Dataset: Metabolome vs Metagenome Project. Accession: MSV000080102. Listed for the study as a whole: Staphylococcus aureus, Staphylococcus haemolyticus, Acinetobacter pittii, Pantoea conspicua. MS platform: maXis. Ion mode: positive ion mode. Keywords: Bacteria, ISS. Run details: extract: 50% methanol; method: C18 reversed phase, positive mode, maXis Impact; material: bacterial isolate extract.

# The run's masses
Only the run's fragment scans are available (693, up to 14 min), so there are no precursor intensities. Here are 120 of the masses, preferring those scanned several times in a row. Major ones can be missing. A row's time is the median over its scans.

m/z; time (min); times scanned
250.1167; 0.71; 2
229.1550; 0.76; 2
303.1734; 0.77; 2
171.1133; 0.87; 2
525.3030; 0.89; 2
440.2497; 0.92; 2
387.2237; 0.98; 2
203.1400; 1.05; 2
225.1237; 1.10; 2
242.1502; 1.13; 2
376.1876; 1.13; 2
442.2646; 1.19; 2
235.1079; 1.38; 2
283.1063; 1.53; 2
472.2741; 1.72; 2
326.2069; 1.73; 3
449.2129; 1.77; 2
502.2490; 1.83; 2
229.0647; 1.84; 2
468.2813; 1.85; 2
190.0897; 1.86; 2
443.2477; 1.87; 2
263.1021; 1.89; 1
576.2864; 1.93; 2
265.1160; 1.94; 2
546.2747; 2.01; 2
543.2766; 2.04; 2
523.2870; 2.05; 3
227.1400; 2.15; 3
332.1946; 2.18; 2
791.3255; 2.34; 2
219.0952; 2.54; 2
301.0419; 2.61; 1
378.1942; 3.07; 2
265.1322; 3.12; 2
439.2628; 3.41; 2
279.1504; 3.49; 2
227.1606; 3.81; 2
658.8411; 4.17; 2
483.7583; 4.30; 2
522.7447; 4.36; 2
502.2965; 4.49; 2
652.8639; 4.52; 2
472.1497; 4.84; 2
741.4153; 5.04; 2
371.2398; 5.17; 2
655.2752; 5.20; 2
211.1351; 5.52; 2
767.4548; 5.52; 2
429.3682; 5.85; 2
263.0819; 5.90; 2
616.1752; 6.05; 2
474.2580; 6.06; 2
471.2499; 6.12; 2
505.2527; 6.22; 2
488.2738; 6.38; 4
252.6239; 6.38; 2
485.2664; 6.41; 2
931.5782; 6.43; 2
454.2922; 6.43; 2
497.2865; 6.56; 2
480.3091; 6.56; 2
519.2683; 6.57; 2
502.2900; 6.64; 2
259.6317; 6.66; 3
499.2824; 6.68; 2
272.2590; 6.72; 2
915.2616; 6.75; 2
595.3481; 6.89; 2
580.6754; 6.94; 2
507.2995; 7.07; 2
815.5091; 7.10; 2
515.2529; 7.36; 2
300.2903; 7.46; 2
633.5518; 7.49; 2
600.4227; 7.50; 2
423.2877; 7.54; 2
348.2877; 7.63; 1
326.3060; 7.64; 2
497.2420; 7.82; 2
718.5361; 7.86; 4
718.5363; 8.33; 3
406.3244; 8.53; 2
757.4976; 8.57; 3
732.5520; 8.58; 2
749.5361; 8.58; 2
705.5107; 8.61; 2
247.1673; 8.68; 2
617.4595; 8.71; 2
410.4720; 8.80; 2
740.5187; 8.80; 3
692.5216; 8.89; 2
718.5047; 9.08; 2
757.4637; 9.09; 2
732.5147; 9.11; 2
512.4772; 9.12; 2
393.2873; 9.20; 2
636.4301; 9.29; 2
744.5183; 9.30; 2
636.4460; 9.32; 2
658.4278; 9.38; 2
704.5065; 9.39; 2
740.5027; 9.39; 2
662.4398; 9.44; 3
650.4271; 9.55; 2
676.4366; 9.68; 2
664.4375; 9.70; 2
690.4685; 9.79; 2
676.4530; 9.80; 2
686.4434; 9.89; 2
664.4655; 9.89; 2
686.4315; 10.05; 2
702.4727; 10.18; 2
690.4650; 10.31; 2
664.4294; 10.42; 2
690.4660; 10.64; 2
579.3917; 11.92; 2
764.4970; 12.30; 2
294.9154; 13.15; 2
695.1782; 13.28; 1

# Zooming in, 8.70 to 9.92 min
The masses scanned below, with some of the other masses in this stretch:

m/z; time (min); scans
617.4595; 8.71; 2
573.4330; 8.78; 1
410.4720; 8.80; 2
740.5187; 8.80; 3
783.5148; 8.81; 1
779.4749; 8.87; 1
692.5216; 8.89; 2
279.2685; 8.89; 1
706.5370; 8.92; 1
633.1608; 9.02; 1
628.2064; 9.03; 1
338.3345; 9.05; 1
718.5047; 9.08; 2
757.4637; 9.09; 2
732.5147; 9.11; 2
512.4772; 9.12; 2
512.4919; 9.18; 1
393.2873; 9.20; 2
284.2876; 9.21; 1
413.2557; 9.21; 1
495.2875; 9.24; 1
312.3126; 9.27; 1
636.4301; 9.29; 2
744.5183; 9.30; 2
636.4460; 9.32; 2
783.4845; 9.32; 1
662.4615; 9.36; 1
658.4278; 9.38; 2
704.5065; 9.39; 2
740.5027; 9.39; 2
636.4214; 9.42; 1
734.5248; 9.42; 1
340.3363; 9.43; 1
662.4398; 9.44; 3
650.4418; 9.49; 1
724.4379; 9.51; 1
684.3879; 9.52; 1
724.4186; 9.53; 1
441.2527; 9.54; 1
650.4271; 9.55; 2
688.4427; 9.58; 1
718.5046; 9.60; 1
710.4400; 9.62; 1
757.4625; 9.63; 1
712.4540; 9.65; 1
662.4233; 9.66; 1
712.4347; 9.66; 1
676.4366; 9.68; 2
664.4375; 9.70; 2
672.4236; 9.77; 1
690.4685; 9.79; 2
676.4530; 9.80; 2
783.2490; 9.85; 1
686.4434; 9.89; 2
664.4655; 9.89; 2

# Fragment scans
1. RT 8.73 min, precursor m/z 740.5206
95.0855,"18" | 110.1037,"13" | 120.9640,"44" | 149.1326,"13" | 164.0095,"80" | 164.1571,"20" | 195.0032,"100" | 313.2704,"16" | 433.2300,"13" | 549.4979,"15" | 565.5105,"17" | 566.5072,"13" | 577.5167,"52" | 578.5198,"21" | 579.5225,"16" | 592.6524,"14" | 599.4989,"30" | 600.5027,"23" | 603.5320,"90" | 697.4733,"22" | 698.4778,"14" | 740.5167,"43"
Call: Tentative composition C39H76NNaO8P+. Confidence 0.68. Class: Glycerophospholipids.
Peak assignments: 740.5167 = precursor; 697.4733 = C37H71NaO8P+ loss of C2H5N; 603.5320 = C37H72NaO4+; 599.4989 = C37H68NaO4+; 433.2300 = C19H39NaO7P+; 195.0032 = C3H9NaO6P+; 149.1326 = C11H17+; 95.0855 = C7H11+

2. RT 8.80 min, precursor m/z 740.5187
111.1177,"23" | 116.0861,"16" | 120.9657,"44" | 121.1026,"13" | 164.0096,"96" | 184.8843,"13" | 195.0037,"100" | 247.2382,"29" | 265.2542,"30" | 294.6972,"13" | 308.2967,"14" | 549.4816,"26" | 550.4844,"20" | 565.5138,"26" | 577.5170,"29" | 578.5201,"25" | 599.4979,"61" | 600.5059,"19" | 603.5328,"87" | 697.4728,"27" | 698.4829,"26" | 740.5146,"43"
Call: A weak lead: PE 34:1, C39H76NO8P, [M+Na]+. Confidence 0.66.
Peak assignments: 740.5146 = precursor; 697.4728 = C37H71NaO8P+ loss of C2H5N; 603.5328 = C37H72NaO4+; 600.5059 = C33H72NNaO4P+; 599.4979 = C37H68NaO4+; 565.5138 = C34H70NaO4+; 195.0037 = C3H9NaO6P+; 111.1177 = C8H15+

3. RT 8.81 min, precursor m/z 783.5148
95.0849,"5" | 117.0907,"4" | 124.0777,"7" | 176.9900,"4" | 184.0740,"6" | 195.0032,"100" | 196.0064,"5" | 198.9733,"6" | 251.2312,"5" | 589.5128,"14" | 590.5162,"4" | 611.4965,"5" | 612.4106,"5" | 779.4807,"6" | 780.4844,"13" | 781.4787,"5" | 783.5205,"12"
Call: Tentative composition C41H77NaO10P+.
Peak assignments: 783.5205 = precursor; 195.0032 = C3H9NaO6P+; 117.0907 = C6H13O2+; 95.0849 = C7H11+

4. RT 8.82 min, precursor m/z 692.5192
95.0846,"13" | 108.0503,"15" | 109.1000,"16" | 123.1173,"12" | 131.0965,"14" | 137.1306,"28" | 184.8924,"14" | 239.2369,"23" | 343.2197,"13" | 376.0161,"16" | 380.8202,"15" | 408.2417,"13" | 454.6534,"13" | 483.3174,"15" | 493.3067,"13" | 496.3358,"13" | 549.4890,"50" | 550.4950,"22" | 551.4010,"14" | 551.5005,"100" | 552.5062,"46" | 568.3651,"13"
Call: Level 3: PE 32:0 | C37H74NO8P | [M+H]+.
Peak assignments: 551.5005 = C35H67O4+; 549.4890 = C35H65O4+; 239.2369 = C16H31O+; 123.1173 = C9H15+; 109.1000 = C8H13+; 95.0846 = C7H11+

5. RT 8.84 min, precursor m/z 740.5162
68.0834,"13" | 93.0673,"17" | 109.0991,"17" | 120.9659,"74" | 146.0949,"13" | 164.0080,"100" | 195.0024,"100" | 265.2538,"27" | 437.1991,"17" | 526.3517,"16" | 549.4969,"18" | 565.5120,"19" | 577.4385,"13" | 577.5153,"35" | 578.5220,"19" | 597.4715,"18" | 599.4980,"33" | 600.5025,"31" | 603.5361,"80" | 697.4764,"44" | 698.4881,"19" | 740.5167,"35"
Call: A weak lead: PE 34:1, C39H76NO8P, [M+Na]+. A better scan would help confirm this. Confidence 0.64.
Peak assignments: 740.5167 = precursor; 697.4764 = C37H71NaO8P+ loss of C2H5N; 599.4980 = C37H68NaO4+; 526.3517 = C25H53NO8P+; 265.2538 = C18H33O+; 195.0024 = C3H9NaO6P+; 164.0080 = C2H8NNaO4P+

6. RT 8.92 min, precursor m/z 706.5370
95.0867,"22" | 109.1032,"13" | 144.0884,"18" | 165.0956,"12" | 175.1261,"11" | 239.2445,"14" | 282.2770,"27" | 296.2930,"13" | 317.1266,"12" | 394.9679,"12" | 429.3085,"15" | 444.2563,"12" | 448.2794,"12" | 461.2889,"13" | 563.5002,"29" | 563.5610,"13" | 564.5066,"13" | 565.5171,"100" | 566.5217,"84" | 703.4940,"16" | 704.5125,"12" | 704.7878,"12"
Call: PE 33:0, C38H76NO8P, [M+H]+; phosphatidylethanolamine by its class-specific fragments.
Peak assignments: 565.5171 = C36H69O4+; 563.5002 = C36H67O4+; 448.2794 = C22H43NO6P+; 296.2930 = C19H38NO+

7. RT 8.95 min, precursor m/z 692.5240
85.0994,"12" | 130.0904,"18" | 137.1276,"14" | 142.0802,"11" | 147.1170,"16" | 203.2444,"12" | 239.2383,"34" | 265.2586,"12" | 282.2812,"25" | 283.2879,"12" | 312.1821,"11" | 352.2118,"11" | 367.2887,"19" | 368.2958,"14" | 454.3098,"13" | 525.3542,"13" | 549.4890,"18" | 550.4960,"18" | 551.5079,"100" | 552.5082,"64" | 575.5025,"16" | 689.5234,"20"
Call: The ion is C37H75NO8P+.

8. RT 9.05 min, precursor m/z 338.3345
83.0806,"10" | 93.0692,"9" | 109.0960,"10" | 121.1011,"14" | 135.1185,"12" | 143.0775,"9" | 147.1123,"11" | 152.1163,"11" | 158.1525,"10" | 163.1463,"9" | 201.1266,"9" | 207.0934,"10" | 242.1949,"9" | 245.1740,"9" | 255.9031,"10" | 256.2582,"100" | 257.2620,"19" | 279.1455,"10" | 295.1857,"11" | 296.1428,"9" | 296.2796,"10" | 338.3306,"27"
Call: By mass alone: 121.1011 C9H13+, 93.0692 C7H9+.

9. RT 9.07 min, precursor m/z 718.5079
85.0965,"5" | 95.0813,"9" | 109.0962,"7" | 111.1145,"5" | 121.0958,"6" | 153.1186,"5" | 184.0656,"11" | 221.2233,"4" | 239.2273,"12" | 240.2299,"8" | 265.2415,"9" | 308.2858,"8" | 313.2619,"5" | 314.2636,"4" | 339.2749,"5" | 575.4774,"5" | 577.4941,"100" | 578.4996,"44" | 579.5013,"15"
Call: Tentative composition C38H73NO9P+. Confidence 0.59.
Peak assignments: 577.4941 = C33H70O5P+; 575.4774 = C33H68O5P+

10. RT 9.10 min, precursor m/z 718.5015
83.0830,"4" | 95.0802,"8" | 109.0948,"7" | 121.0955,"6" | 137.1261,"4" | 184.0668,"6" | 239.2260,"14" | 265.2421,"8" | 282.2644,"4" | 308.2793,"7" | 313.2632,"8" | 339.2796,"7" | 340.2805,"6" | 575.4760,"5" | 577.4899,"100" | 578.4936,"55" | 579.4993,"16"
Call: Tentative composition C38H73NO9P+.

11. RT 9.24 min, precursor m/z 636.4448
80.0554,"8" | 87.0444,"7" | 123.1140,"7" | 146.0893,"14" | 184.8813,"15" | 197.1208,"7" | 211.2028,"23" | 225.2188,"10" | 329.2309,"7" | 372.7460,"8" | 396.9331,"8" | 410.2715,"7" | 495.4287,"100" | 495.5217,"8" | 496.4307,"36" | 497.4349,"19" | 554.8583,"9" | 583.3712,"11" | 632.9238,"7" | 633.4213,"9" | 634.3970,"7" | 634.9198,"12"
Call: By mass alone: 87.0444 C4H7O2+.

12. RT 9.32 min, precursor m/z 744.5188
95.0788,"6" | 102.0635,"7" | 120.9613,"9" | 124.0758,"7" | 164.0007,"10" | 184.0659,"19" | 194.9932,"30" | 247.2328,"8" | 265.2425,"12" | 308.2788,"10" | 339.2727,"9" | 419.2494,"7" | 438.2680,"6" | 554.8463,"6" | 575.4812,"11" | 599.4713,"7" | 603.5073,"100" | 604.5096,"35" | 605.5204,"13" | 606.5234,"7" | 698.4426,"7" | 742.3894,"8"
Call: Tentative composition C40H75NO9P+.

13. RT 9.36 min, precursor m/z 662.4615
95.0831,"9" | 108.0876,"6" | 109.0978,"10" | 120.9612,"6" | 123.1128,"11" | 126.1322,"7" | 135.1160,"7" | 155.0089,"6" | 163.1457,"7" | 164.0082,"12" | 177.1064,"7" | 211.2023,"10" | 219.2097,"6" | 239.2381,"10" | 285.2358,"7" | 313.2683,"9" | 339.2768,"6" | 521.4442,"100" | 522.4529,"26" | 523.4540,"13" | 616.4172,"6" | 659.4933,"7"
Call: Losses from the precursor: C2H8NO4P to 521.4442. By mass alone: 135.1160 C10H15+.

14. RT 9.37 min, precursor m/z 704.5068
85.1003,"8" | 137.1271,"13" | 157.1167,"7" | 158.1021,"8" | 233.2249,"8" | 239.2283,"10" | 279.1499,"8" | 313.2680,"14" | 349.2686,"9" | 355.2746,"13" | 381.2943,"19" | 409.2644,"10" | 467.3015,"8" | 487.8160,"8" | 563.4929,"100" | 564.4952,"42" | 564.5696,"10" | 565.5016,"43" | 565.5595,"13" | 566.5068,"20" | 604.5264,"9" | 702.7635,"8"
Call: By mass alone: 85.1003 C6H13+.

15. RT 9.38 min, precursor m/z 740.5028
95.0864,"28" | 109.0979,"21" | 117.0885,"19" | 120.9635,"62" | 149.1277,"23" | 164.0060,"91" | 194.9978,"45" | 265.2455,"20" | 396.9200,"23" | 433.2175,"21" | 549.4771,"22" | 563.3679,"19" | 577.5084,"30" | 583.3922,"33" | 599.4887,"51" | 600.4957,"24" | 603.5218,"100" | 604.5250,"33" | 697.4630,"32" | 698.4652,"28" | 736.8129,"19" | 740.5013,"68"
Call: By mass alone: 149.1277 C6H17N2O2+, 95.0864 C7H11+.

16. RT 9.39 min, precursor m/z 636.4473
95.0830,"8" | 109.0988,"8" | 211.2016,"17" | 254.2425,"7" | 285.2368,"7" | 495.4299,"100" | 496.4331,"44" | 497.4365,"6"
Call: Tentative composition C36H62NO8+. Confidence 0.59.

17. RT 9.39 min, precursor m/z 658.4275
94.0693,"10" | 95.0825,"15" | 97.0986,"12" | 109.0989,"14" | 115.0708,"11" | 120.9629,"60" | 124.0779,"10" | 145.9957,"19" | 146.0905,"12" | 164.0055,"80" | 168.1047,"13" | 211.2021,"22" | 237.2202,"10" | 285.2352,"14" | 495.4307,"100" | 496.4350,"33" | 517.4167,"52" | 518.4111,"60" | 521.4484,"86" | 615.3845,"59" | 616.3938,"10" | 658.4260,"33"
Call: Unassigned.

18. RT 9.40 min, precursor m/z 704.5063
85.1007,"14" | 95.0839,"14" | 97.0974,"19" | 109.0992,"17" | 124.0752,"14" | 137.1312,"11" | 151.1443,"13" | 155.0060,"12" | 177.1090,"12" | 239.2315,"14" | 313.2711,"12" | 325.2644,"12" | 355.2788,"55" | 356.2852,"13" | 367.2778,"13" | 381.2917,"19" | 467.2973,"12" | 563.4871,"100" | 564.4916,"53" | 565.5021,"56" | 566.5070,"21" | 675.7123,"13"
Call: Losses from the precursor: C2H8NO4P to 563.4871. By mass alone: 85.1007 C6H13+.

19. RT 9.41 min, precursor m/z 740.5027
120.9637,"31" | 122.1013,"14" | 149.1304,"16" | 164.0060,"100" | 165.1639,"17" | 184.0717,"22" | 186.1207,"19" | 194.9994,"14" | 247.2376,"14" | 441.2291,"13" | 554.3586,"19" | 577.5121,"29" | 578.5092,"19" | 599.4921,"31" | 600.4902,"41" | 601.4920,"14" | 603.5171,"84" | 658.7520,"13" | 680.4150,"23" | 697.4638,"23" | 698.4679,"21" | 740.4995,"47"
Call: By mass alone: 165.1639 C12H21+.

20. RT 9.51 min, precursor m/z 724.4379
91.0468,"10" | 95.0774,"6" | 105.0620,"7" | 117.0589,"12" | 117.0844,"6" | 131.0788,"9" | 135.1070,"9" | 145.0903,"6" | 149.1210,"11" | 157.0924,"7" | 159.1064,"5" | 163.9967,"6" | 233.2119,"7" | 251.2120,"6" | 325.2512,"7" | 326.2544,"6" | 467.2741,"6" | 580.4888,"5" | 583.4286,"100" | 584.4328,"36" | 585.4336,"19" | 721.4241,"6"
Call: Tentative composition C35H67NO12P+.

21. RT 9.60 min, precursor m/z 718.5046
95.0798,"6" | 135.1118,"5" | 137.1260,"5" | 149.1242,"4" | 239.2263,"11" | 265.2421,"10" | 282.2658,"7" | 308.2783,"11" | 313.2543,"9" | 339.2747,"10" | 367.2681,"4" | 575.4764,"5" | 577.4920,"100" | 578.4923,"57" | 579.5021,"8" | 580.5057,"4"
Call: Tentative composition C38H73NO9P+.
Peak assignments: 578.4923 = C32H69NO5P+; 577.4920 = C33H70O5P+; 575.4764 = C33H68O5P+

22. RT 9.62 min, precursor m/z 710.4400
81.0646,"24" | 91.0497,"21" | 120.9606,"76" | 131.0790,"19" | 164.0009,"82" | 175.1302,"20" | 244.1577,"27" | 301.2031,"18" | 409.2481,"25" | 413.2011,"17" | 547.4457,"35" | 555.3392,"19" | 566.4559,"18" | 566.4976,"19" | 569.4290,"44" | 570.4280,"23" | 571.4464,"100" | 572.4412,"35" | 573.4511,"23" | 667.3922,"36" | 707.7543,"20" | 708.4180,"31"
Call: Not annotated.

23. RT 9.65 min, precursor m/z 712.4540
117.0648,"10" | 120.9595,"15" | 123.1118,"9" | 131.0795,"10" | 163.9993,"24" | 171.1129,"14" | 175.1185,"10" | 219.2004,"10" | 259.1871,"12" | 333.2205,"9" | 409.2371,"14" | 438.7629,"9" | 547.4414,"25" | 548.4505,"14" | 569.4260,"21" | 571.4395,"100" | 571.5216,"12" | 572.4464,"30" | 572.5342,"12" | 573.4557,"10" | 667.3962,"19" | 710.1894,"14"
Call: Losses from the precursor: C2H7N to 667.3962. By mass alone: 117.0648 C4H9N2O2+.

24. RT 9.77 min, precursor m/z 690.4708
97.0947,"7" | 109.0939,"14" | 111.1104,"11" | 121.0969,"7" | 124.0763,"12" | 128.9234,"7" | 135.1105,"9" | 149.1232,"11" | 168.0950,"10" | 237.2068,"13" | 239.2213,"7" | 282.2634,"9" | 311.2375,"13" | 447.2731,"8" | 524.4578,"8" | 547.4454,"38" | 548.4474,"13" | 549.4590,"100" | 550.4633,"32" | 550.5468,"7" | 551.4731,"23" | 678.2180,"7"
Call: By mass alone: 124.0763 C7H10NO+, 121.0969 C4H13N2O2+.

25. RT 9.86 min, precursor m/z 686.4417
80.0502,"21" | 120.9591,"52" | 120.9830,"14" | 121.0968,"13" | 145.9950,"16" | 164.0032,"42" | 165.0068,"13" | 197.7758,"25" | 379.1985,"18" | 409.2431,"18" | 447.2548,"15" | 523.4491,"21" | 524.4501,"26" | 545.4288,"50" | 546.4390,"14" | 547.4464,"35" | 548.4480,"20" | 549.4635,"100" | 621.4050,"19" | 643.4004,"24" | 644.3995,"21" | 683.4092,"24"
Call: By mass alone: 121.0968 C4H13N2O2+, 80.0502 C5H6N+.

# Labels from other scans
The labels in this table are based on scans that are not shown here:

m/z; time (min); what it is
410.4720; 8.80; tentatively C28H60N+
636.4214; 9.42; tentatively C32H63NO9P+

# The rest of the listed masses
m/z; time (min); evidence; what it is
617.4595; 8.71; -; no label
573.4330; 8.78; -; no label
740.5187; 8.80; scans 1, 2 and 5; tentatively PE 34:1, C39H76NO8P [M+Na]+
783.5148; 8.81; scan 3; tentatively C41H77NaO10P+
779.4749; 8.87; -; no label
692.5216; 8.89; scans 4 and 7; PE 32:0, C37H74NO8P [M+H]+
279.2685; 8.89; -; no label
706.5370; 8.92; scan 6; PE 33:0, C38H76NO8P [M+H]+
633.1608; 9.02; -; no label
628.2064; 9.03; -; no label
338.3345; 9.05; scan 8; no label
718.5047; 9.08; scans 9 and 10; tentatively C38H73NO9P+
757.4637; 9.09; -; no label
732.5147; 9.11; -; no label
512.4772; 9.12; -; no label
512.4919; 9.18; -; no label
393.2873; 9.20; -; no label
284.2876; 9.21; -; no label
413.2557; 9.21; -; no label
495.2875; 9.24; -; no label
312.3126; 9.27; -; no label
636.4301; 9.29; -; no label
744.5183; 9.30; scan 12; tentatively C40H75NO9P+
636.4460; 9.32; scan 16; tentatively C36H62NO8+
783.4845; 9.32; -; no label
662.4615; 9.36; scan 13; no label
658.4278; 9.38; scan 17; no label
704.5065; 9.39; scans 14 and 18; no label
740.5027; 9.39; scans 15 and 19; no label
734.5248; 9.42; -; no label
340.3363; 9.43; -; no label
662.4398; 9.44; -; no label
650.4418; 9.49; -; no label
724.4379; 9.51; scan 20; tentatively C35H67NO12P+
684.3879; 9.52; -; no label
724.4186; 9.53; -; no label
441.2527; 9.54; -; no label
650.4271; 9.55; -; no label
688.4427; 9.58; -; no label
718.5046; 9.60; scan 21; tentatively C38H73NO9P+
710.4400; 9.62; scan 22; no label
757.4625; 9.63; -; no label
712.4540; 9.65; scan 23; no label
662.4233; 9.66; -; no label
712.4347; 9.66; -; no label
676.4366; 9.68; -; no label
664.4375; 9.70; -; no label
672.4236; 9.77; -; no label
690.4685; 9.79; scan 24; no label
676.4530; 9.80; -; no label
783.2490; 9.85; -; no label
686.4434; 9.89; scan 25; no label
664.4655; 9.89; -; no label